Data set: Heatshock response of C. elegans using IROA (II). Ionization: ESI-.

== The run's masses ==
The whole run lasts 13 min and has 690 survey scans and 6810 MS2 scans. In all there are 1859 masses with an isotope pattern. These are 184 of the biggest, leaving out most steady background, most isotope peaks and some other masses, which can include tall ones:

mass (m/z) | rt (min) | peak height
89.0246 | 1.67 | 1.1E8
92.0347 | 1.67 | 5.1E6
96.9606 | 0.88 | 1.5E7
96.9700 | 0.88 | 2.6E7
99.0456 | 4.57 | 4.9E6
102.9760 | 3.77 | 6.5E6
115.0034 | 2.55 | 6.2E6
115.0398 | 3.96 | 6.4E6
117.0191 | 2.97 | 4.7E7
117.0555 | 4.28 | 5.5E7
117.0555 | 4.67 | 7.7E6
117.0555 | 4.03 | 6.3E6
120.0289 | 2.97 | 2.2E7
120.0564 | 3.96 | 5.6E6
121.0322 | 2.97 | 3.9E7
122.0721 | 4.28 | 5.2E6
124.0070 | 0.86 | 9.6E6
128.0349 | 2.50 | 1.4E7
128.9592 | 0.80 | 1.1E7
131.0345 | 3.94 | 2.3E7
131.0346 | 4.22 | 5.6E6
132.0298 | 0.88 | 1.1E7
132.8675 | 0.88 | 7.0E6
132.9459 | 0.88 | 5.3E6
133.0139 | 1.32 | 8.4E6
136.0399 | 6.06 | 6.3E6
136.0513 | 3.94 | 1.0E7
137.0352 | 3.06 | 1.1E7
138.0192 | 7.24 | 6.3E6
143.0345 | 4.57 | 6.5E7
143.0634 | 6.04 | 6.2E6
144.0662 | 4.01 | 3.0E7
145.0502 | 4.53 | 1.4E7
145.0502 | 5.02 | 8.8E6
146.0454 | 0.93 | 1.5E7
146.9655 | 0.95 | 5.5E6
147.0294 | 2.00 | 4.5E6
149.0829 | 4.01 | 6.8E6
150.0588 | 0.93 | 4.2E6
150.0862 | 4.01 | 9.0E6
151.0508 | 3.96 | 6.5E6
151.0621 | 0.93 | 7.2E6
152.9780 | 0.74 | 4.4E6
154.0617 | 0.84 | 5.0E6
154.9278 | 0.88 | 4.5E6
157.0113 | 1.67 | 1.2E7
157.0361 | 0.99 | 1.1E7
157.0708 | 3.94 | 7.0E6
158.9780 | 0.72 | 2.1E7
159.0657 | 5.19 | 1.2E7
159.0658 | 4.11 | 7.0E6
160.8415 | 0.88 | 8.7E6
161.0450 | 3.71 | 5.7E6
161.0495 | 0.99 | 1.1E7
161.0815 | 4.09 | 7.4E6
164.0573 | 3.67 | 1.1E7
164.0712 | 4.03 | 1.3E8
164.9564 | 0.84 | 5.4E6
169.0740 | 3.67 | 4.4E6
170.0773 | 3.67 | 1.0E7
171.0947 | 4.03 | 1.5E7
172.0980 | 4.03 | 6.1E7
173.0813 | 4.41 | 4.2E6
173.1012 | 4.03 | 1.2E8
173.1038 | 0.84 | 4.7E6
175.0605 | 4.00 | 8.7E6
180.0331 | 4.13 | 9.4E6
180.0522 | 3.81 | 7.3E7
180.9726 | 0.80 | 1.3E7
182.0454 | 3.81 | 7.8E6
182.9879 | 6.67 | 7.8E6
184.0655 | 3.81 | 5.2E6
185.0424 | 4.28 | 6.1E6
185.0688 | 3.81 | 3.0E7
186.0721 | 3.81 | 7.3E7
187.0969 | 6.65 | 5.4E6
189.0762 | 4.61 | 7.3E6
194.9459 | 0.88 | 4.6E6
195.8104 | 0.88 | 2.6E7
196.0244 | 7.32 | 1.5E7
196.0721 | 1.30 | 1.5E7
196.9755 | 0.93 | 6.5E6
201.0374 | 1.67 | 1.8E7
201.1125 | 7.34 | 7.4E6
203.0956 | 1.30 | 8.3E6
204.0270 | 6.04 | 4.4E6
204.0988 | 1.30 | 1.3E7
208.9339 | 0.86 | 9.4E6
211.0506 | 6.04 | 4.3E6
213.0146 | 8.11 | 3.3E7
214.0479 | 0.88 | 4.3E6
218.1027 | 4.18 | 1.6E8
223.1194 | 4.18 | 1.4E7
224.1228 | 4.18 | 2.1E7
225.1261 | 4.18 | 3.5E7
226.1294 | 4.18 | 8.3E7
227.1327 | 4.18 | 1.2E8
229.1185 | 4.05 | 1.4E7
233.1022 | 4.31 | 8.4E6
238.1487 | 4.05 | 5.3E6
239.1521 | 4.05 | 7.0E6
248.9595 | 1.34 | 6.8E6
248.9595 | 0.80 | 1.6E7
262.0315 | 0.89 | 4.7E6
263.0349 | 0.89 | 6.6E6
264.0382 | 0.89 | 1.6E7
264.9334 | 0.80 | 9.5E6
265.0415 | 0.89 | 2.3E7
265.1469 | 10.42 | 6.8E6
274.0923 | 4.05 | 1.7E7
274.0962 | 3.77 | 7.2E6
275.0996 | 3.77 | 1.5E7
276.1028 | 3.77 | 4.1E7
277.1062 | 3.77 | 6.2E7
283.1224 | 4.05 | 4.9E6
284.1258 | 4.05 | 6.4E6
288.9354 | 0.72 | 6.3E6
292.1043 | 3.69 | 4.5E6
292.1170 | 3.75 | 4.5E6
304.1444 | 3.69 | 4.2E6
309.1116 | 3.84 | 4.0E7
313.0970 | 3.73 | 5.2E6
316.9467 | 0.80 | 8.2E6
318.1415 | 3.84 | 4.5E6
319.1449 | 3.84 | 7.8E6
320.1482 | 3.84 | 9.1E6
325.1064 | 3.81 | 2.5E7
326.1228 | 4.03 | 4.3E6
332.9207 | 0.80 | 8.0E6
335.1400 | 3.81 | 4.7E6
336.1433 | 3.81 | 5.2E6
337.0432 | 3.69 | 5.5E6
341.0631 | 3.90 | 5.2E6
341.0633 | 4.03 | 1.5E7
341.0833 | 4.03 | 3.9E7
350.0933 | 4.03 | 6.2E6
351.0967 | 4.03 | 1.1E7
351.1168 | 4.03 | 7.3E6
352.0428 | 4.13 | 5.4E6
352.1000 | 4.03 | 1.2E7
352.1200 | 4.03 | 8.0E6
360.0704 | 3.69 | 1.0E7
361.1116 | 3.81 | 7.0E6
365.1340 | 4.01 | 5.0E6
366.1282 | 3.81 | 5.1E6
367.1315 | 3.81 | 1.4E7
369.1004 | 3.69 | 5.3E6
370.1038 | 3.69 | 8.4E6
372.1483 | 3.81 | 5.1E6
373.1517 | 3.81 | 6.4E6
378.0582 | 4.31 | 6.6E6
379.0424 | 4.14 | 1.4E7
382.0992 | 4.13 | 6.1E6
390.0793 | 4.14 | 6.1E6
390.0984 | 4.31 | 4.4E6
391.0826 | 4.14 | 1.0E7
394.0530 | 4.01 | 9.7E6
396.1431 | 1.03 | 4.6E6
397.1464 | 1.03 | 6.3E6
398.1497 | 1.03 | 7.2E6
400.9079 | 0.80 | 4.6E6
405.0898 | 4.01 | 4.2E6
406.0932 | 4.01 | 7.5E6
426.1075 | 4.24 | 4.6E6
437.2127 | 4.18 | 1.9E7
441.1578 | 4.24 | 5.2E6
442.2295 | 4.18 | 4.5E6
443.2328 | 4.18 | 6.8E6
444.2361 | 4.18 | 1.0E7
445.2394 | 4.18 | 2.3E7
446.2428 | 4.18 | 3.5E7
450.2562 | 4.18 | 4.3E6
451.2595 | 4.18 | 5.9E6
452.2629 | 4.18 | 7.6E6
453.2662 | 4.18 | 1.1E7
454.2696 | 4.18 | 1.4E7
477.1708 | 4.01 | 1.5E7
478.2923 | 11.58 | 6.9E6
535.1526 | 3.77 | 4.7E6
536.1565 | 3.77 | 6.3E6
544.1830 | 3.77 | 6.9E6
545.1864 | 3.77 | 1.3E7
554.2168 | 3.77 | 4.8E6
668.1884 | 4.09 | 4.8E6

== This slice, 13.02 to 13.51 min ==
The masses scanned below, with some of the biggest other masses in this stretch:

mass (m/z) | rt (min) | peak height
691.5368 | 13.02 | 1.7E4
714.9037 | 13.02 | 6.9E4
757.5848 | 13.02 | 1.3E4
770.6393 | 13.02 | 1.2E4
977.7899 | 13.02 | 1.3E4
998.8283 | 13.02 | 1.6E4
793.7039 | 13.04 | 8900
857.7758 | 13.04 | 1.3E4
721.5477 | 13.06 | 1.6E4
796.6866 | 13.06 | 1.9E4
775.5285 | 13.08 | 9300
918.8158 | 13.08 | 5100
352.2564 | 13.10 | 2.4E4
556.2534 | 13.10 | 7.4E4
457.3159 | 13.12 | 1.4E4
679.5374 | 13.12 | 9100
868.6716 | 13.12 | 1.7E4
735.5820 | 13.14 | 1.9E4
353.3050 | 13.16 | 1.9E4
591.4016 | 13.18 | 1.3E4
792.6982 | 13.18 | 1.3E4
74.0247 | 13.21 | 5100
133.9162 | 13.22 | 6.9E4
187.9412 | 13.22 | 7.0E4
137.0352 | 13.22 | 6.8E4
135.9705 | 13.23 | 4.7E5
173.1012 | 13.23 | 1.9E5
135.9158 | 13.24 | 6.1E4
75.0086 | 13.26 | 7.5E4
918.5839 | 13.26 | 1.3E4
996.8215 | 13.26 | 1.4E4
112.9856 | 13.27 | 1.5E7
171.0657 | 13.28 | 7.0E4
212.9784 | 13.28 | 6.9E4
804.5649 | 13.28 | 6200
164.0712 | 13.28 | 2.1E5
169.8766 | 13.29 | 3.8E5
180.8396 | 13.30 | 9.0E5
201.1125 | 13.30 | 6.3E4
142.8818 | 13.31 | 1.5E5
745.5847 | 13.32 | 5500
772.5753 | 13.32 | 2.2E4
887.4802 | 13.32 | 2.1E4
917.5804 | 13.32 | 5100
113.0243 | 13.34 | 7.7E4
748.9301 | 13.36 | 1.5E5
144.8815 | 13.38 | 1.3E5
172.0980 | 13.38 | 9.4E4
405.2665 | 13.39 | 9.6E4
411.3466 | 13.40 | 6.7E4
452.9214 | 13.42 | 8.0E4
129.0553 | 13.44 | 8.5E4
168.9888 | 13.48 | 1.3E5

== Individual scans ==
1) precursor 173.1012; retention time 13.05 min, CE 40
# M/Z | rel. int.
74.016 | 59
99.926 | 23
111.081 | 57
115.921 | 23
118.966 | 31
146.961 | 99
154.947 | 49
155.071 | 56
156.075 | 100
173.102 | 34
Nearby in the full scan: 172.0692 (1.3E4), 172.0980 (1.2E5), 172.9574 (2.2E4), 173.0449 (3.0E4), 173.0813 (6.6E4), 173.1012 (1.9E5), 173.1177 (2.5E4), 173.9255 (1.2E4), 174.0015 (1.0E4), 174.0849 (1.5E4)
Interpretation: Mass differences fit NH3 to 156.075. No confident formula. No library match.

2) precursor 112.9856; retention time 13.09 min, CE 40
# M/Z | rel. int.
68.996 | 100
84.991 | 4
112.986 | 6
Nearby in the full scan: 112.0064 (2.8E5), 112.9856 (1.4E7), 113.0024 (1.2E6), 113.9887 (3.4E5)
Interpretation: Likely Trifluoroacetic acid, O=C(O)C(F)(F)F (C2HF3O2, [M-H]-). A better scan would help confirm this.
Structure candidates for C2HF3O2 [M-H]-, most likely first: Trifluoroacetic acid, O=C(O)C(F)(F)F: 77%; not listed: 23%
Peak assignments: 112.986: precursor; 84.991: CF3O- (loss of CO); 68.996: CF3- (loss of CO2)

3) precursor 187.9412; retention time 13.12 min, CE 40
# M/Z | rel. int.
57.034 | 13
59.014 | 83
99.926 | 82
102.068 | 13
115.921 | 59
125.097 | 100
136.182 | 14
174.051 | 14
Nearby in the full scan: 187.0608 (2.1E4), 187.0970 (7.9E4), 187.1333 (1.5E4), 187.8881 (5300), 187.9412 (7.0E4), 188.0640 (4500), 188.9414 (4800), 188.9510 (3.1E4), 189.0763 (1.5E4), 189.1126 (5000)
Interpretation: No confident formula. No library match.

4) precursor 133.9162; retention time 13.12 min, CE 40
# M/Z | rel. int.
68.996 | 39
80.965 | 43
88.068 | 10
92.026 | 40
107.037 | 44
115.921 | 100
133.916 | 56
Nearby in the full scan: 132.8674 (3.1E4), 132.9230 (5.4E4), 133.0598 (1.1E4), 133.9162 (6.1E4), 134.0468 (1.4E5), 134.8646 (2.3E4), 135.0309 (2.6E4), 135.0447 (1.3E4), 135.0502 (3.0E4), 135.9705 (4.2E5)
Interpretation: No confident formula. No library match. The spectrum may be mixed.

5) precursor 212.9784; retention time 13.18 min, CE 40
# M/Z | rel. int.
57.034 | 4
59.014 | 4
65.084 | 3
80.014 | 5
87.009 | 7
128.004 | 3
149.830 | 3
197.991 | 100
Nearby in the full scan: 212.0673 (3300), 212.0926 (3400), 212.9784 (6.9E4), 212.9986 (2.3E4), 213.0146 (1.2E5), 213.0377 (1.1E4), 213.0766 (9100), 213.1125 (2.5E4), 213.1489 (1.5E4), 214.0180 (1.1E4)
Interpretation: No confident formula. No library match. The spectrum may be mixed.

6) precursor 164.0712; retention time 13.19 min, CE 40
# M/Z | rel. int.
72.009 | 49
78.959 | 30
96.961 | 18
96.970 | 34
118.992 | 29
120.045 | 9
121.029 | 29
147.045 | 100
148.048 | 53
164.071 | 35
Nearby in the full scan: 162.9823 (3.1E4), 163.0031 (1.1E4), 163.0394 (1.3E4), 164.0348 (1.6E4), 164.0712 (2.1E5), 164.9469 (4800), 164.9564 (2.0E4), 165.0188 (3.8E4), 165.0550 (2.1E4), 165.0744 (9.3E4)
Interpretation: Mass differences fit NH3 to 147.045. No confident formula. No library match.

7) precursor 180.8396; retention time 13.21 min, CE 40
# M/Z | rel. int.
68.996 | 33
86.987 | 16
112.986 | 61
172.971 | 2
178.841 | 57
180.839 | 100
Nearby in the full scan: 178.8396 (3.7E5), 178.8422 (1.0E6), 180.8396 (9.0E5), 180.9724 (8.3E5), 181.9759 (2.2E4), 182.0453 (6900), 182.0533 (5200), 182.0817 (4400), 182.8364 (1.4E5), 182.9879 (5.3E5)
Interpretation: Reads as inorganic or metal-containing ion.

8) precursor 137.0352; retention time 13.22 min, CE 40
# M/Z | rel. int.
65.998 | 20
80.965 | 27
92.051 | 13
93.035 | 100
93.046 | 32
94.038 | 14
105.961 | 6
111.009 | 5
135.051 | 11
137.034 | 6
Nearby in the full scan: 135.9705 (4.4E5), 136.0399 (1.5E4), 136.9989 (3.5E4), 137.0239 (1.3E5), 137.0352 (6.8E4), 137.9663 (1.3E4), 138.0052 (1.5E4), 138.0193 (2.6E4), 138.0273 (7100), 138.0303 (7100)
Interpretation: C6H5N2O2-; most likely C6H6N2O2 as [M-H]-. No structure assigned. The spectrum may be mixed.

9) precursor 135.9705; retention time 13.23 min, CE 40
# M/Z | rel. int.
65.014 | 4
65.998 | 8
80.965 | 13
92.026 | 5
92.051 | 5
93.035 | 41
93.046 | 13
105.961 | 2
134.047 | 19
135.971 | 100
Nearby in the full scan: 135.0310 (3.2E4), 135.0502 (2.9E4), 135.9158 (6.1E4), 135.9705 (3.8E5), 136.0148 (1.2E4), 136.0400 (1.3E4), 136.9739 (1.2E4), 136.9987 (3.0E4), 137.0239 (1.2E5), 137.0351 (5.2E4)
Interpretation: C2H2NO4S-; most likely C2H3NO4S as [M-H]-. No structure assigned.

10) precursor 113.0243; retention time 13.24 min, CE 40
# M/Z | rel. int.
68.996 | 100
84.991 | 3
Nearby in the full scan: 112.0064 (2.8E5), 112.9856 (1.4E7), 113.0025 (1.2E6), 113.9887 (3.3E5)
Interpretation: C5H5O3-; most likely C5H6O3 as [M-H]-. No structure assigned. Some main peaks are unassigned, so the spectrum may be mixed. The spectrum may be mixed.

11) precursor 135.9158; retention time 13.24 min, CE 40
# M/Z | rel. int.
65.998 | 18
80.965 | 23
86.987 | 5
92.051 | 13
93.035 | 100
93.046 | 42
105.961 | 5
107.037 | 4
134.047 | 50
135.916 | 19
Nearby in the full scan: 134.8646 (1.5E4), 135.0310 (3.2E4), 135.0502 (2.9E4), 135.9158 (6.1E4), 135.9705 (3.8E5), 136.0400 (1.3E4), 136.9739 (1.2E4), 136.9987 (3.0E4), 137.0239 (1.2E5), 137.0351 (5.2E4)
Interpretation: No confident formula. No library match. The spectrum may be mixed.

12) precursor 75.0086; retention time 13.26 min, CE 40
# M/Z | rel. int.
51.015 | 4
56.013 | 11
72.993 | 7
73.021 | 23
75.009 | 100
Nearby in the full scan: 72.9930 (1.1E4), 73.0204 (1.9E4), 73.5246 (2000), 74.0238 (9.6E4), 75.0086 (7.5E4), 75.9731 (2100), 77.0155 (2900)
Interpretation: Best ion formula, uncertain: C2H3O3-. May be an in-source fragment.

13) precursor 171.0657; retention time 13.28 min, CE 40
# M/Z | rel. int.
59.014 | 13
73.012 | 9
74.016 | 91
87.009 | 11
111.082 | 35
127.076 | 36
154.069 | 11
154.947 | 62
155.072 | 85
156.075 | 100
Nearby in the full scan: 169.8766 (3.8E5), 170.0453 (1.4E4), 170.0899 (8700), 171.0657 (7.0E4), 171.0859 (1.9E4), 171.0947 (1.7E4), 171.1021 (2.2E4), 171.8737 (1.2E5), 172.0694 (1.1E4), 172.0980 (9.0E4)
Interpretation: Best ion formula, uncertain: C8H11O4-.

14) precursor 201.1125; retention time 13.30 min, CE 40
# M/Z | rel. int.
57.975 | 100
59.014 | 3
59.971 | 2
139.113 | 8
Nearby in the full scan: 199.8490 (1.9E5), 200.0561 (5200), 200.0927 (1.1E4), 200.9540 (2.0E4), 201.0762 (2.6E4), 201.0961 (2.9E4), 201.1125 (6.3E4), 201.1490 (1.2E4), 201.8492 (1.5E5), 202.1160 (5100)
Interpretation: Composition C10H17O4-; not identified further. Some main peaks are unassigned, so the spectrum may be mixed. The spectrum may be mixed.

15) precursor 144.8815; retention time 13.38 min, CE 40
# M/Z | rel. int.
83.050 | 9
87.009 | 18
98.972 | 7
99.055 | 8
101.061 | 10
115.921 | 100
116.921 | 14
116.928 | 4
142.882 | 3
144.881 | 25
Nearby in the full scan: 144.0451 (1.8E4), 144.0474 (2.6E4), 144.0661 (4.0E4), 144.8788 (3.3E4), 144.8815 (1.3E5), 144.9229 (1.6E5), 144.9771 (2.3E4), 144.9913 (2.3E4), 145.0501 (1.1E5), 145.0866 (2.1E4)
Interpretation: No confident formula. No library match. The spectrum may be mixed.

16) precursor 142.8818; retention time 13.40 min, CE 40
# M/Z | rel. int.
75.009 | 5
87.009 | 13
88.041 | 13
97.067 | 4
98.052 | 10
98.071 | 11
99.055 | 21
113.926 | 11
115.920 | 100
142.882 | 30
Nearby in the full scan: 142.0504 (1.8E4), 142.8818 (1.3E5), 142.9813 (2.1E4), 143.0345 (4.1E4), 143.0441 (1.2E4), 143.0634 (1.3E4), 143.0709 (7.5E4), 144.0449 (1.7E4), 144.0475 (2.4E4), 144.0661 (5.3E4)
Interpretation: No confident formula. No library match. The spectrum may be mixed.

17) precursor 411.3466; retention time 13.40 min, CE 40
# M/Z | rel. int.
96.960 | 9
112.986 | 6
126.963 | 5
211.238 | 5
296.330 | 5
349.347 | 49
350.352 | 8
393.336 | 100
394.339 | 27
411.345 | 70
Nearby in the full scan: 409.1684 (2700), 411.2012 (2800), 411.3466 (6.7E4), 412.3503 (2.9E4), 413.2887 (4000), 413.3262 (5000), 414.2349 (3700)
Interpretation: Mass differences fit H2O to 393.336. Candidate ion formulas, none certain: C25H47O4-, score 0.93. The first would be C25H48O4 as [M-H]-. Assuming C25H47O4-: peaks explained: 393.336 C25H45O3-, 349.347 C24H45O-. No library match.

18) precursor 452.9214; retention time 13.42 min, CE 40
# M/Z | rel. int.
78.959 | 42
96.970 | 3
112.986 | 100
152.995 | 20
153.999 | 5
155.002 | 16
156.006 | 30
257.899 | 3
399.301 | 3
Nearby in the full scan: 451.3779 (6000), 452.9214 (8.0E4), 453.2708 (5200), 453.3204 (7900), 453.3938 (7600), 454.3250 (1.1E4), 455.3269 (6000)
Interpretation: Reads as inorganic or metal-containing ion.

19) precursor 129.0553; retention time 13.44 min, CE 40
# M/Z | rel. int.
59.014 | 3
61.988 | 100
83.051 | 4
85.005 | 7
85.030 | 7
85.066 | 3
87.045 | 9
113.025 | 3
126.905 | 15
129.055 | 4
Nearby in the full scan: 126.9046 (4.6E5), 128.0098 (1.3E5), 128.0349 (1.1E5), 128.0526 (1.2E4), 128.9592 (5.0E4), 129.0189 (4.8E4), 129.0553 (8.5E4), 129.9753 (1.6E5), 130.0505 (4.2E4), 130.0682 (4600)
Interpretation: Composition C6H9O3-; not identified further. Some main peaks are unassigned, so the spectrum may be mixed. The spectrum may be mixed.

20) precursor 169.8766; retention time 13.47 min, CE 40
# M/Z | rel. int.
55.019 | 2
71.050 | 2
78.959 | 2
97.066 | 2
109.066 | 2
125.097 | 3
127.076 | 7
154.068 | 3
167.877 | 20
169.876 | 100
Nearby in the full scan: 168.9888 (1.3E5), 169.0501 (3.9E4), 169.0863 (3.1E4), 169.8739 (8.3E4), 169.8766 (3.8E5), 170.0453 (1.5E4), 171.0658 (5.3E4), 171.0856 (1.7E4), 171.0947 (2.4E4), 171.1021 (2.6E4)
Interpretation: No confident formula. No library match.

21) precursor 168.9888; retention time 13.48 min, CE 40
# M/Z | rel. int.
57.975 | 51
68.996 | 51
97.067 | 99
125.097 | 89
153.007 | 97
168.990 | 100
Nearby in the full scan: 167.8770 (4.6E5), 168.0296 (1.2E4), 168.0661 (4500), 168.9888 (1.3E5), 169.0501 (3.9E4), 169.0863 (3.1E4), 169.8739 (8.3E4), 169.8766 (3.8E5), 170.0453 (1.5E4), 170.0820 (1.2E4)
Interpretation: Best ion formula, uncertain: C3F7-.

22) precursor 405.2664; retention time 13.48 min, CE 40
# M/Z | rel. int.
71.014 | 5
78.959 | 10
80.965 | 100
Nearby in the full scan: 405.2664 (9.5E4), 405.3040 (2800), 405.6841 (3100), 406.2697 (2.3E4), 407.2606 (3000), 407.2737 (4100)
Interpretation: Candidate ion formulas, none certain: C21H41O5S-, score 0.49. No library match.

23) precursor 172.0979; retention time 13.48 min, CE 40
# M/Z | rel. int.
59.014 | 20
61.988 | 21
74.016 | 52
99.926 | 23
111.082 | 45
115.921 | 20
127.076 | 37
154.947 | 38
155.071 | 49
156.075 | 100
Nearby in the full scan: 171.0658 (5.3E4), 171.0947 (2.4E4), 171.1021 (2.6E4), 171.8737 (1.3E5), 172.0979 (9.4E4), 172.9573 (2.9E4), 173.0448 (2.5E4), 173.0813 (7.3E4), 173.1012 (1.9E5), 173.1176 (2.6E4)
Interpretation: Mass differences fit NH3 to 155.071, CH3NO to 127.076. No confident formula. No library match. The spectrum may be mixed.

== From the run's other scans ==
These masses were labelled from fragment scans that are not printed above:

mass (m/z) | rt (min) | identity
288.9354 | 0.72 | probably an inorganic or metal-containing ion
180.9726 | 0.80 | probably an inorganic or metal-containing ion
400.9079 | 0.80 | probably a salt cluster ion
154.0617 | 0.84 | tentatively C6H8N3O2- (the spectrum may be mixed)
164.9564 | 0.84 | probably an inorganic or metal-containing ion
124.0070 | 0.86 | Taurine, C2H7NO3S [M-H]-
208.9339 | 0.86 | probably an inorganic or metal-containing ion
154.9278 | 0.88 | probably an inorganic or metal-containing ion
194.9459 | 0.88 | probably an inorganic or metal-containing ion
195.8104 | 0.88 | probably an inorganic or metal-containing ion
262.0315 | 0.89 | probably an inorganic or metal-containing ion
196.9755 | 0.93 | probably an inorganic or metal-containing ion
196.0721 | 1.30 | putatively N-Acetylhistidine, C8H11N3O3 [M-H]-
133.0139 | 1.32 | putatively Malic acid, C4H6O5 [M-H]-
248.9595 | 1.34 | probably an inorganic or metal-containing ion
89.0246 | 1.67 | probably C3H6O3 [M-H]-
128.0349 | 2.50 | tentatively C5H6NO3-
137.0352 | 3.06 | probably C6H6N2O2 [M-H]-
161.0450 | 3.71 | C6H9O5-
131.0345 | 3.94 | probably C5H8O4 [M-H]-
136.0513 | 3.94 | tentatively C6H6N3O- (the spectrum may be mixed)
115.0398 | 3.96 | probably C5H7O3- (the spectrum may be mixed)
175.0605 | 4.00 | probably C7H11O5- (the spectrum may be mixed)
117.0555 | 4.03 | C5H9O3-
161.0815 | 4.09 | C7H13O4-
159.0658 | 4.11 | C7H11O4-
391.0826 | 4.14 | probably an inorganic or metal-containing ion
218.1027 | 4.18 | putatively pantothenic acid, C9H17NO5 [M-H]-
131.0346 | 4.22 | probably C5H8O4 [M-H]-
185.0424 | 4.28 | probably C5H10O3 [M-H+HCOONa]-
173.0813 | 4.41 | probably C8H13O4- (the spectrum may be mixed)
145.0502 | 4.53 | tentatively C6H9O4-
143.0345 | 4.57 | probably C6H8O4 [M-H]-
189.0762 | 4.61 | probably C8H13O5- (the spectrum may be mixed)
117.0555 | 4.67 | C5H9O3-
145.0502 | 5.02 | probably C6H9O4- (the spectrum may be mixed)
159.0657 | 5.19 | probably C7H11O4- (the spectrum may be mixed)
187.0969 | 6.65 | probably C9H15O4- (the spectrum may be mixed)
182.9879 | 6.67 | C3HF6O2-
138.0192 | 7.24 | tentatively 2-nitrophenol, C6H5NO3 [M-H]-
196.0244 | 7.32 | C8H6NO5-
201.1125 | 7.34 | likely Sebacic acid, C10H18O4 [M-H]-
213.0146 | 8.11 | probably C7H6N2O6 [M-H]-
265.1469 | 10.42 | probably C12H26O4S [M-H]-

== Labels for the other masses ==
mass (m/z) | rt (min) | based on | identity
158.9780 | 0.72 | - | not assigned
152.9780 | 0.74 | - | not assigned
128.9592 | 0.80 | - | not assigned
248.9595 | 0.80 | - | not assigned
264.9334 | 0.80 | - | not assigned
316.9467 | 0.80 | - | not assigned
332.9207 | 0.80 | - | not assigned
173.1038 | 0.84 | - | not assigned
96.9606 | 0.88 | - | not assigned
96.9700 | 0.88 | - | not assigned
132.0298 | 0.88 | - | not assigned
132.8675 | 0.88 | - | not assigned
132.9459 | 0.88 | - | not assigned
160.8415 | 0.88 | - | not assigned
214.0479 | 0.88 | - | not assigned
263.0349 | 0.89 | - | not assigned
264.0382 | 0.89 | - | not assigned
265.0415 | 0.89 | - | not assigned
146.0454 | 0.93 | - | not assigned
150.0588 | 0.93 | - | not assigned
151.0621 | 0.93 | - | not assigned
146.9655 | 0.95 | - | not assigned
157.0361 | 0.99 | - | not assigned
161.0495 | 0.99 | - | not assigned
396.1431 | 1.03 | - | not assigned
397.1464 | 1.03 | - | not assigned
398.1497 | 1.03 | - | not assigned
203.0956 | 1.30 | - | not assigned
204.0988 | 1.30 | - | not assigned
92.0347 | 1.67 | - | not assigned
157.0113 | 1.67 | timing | probably [M-H+HCOONa]- of the molecule that gives 89.0246 (C3H6O3)
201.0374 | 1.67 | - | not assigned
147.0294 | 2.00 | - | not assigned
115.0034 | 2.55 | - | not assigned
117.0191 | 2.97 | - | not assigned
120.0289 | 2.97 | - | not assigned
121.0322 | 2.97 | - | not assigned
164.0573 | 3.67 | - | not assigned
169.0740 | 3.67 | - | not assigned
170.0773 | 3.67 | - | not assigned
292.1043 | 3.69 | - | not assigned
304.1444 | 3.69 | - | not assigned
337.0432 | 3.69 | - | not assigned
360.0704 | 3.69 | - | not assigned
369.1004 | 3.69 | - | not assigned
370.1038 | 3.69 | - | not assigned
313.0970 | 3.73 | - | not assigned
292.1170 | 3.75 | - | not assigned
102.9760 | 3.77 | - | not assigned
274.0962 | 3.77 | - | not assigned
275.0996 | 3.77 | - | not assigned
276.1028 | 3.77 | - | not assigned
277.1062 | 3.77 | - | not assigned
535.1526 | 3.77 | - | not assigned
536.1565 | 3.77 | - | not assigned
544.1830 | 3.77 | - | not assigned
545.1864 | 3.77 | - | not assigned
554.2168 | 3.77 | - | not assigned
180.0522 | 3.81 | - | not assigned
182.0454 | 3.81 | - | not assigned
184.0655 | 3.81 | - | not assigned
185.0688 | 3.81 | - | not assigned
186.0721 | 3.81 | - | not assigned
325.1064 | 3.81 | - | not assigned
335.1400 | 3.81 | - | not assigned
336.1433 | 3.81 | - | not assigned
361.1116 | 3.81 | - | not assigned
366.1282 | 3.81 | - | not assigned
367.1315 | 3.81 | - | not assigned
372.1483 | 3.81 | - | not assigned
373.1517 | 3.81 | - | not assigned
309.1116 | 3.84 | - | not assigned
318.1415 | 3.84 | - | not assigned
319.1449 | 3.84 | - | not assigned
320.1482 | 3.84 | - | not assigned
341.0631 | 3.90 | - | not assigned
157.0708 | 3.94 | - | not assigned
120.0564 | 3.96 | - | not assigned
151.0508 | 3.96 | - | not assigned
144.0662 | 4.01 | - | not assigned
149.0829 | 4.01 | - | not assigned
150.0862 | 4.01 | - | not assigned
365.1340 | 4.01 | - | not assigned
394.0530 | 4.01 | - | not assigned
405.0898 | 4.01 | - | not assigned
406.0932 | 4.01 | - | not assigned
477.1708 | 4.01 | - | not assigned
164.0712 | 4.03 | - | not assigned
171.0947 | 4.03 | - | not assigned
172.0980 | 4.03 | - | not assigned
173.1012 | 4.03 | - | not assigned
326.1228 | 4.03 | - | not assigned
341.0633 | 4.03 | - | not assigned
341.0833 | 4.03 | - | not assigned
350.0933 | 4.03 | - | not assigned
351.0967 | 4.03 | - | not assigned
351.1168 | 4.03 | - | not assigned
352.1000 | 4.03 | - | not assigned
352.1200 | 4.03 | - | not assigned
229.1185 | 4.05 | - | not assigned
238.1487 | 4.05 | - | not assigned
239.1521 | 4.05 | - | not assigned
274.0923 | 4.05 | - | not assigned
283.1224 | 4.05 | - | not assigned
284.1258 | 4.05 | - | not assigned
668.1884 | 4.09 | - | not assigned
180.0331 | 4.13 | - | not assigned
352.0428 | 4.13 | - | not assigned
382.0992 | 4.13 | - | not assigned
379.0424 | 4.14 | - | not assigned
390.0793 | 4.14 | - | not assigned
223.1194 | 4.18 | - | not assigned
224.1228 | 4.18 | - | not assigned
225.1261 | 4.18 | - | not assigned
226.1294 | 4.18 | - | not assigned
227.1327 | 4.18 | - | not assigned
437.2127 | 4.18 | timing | probably [2M-H]- of the molecule that gives 218.1027 (putatively pantothenic acid)
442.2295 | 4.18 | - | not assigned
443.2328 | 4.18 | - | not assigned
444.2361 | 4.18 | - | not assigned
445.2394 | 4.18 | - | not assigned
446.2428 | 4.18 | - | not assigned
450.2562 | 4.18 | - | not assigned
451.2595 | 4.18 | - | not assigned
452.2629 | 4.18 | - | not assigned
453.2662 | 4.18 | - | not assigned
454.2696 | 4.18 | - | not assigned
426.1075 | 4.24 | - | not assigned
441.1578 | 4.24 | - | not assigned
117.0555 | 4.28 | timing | probably [M-H]- of the molecule that gives 185.0424 (C5H10O3)
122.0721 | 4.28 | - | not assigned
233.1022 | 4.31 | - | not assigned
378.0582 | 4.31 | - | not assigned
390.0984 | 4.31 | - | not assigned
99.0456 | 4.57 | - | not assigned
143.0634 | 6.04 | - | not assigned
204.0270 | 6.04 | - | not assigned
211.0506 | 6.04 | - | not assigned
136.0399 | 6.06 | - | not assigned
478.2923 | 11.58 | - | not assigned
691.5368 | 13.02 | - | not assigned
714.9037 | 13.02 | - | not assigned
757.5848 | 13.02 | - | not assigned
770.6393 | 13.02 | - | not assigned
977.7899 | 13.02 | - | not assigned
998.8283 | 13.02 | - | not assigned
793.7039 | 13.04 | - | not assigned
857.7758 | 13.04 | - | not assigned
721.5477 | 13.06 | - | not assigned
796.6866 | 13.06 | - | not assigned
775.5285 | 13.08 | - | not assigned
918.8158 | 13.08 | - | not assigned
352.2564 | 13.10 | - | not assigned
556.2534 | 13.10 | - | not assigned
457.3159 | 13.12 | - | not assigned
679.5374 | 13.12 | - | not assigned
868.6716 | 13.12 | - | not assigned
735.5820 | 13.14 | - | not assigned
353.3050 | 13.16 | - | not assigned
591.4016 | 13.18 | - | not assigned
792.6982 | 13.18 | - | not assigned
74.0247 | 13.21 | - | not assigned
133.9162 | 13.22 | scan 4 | not assigned
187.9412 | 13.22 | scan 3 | not assigned
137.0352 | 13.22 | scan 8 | probably C6H6N2O2 [M-H]- (the spectrum may be mixed)
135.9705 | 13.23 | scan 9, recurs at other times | probably C2H3NO4S [M-H]- (perhaps background, or a peak's tail)
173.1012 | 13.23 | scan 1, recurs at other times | not assigned (perhaps background, or a peak's tail)
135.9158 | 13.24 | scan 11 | not assigned
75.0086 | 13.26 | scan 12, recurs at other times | tentatively C2H3O3- (perhaps background, or a peak's tail)
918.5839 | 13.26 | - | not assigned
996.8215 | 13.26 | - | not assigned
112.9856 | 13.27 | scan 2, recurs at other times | likely Trifluoroacetic acid, C2HF3O2 [M-H]-, usually a lab contaminant (perhaps background, or a peak's tail)
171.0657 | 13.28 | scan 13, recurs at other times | tentatively C8H11O4- (perhaps background, or a peak's tail)
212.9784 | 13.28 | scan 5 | not assigned
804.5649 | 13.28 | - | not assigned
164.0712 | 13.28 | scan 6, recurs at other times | not assigned (perhaps background, or a peak's tail)
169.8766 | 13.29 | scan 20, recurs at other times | not assigned (perhaps background, or a peak's tail)
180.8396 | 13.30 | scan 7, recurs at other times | probably an inorganic or metal-containing ion (perhaps background, or a peak's tail)
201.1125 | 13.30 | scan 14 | probably C10H17O4- (the spectrum may be mixed)
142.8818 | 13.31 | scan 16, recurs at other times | not assigned (perhaps background, or a peak's tail)
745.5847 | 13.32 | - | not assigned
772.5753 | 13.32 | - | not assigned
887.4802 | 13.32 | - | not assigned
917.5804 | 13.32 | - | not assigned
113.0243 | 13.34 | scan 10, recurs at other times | probably C5H6O3 [M-H]- (the spectrum may be mixed) (perhaps background, or a peak's tail)
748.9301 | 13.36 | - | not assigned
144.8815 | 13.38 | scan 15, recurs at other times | not assigned (perhaps background, or a peak's tail)
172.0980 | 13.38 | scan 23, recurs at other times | not assigned (perhaps background, or a peak's tail)
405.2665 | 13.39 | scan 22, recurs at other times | not assigned (perhaps background, or a peak's tail)
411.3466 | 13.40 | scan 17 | not assigned
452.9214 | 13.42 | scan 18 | probably an inorganic or metal-containing ion
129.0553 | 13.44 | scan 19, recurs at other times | probably C6H9O3- (the spectrum may be mixed) (perhaps background, or a peak's tail)
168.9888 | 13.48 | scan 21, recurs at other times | tentatively C3F7- (perhaps background, or a peak's tail)

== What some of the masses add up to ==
- At 1.67 min, 2 masses probably come from one molecule, C3H6O3: 89.0246 [M-H]- and 157.0113 [M-H+HCOONa]-.
- At 4.18 min, 2 masses probably come from one molecule, putatively pantothenic acid (C9H17NO5): 218.1027 [M-H]- and 437.2127 [2M-H]-.
- At 4.28 min, 2 masses probably come from one molecule, C5H10O3: 185.0424 [M-H+HCOONa]- and 117.0555 [M-H]-.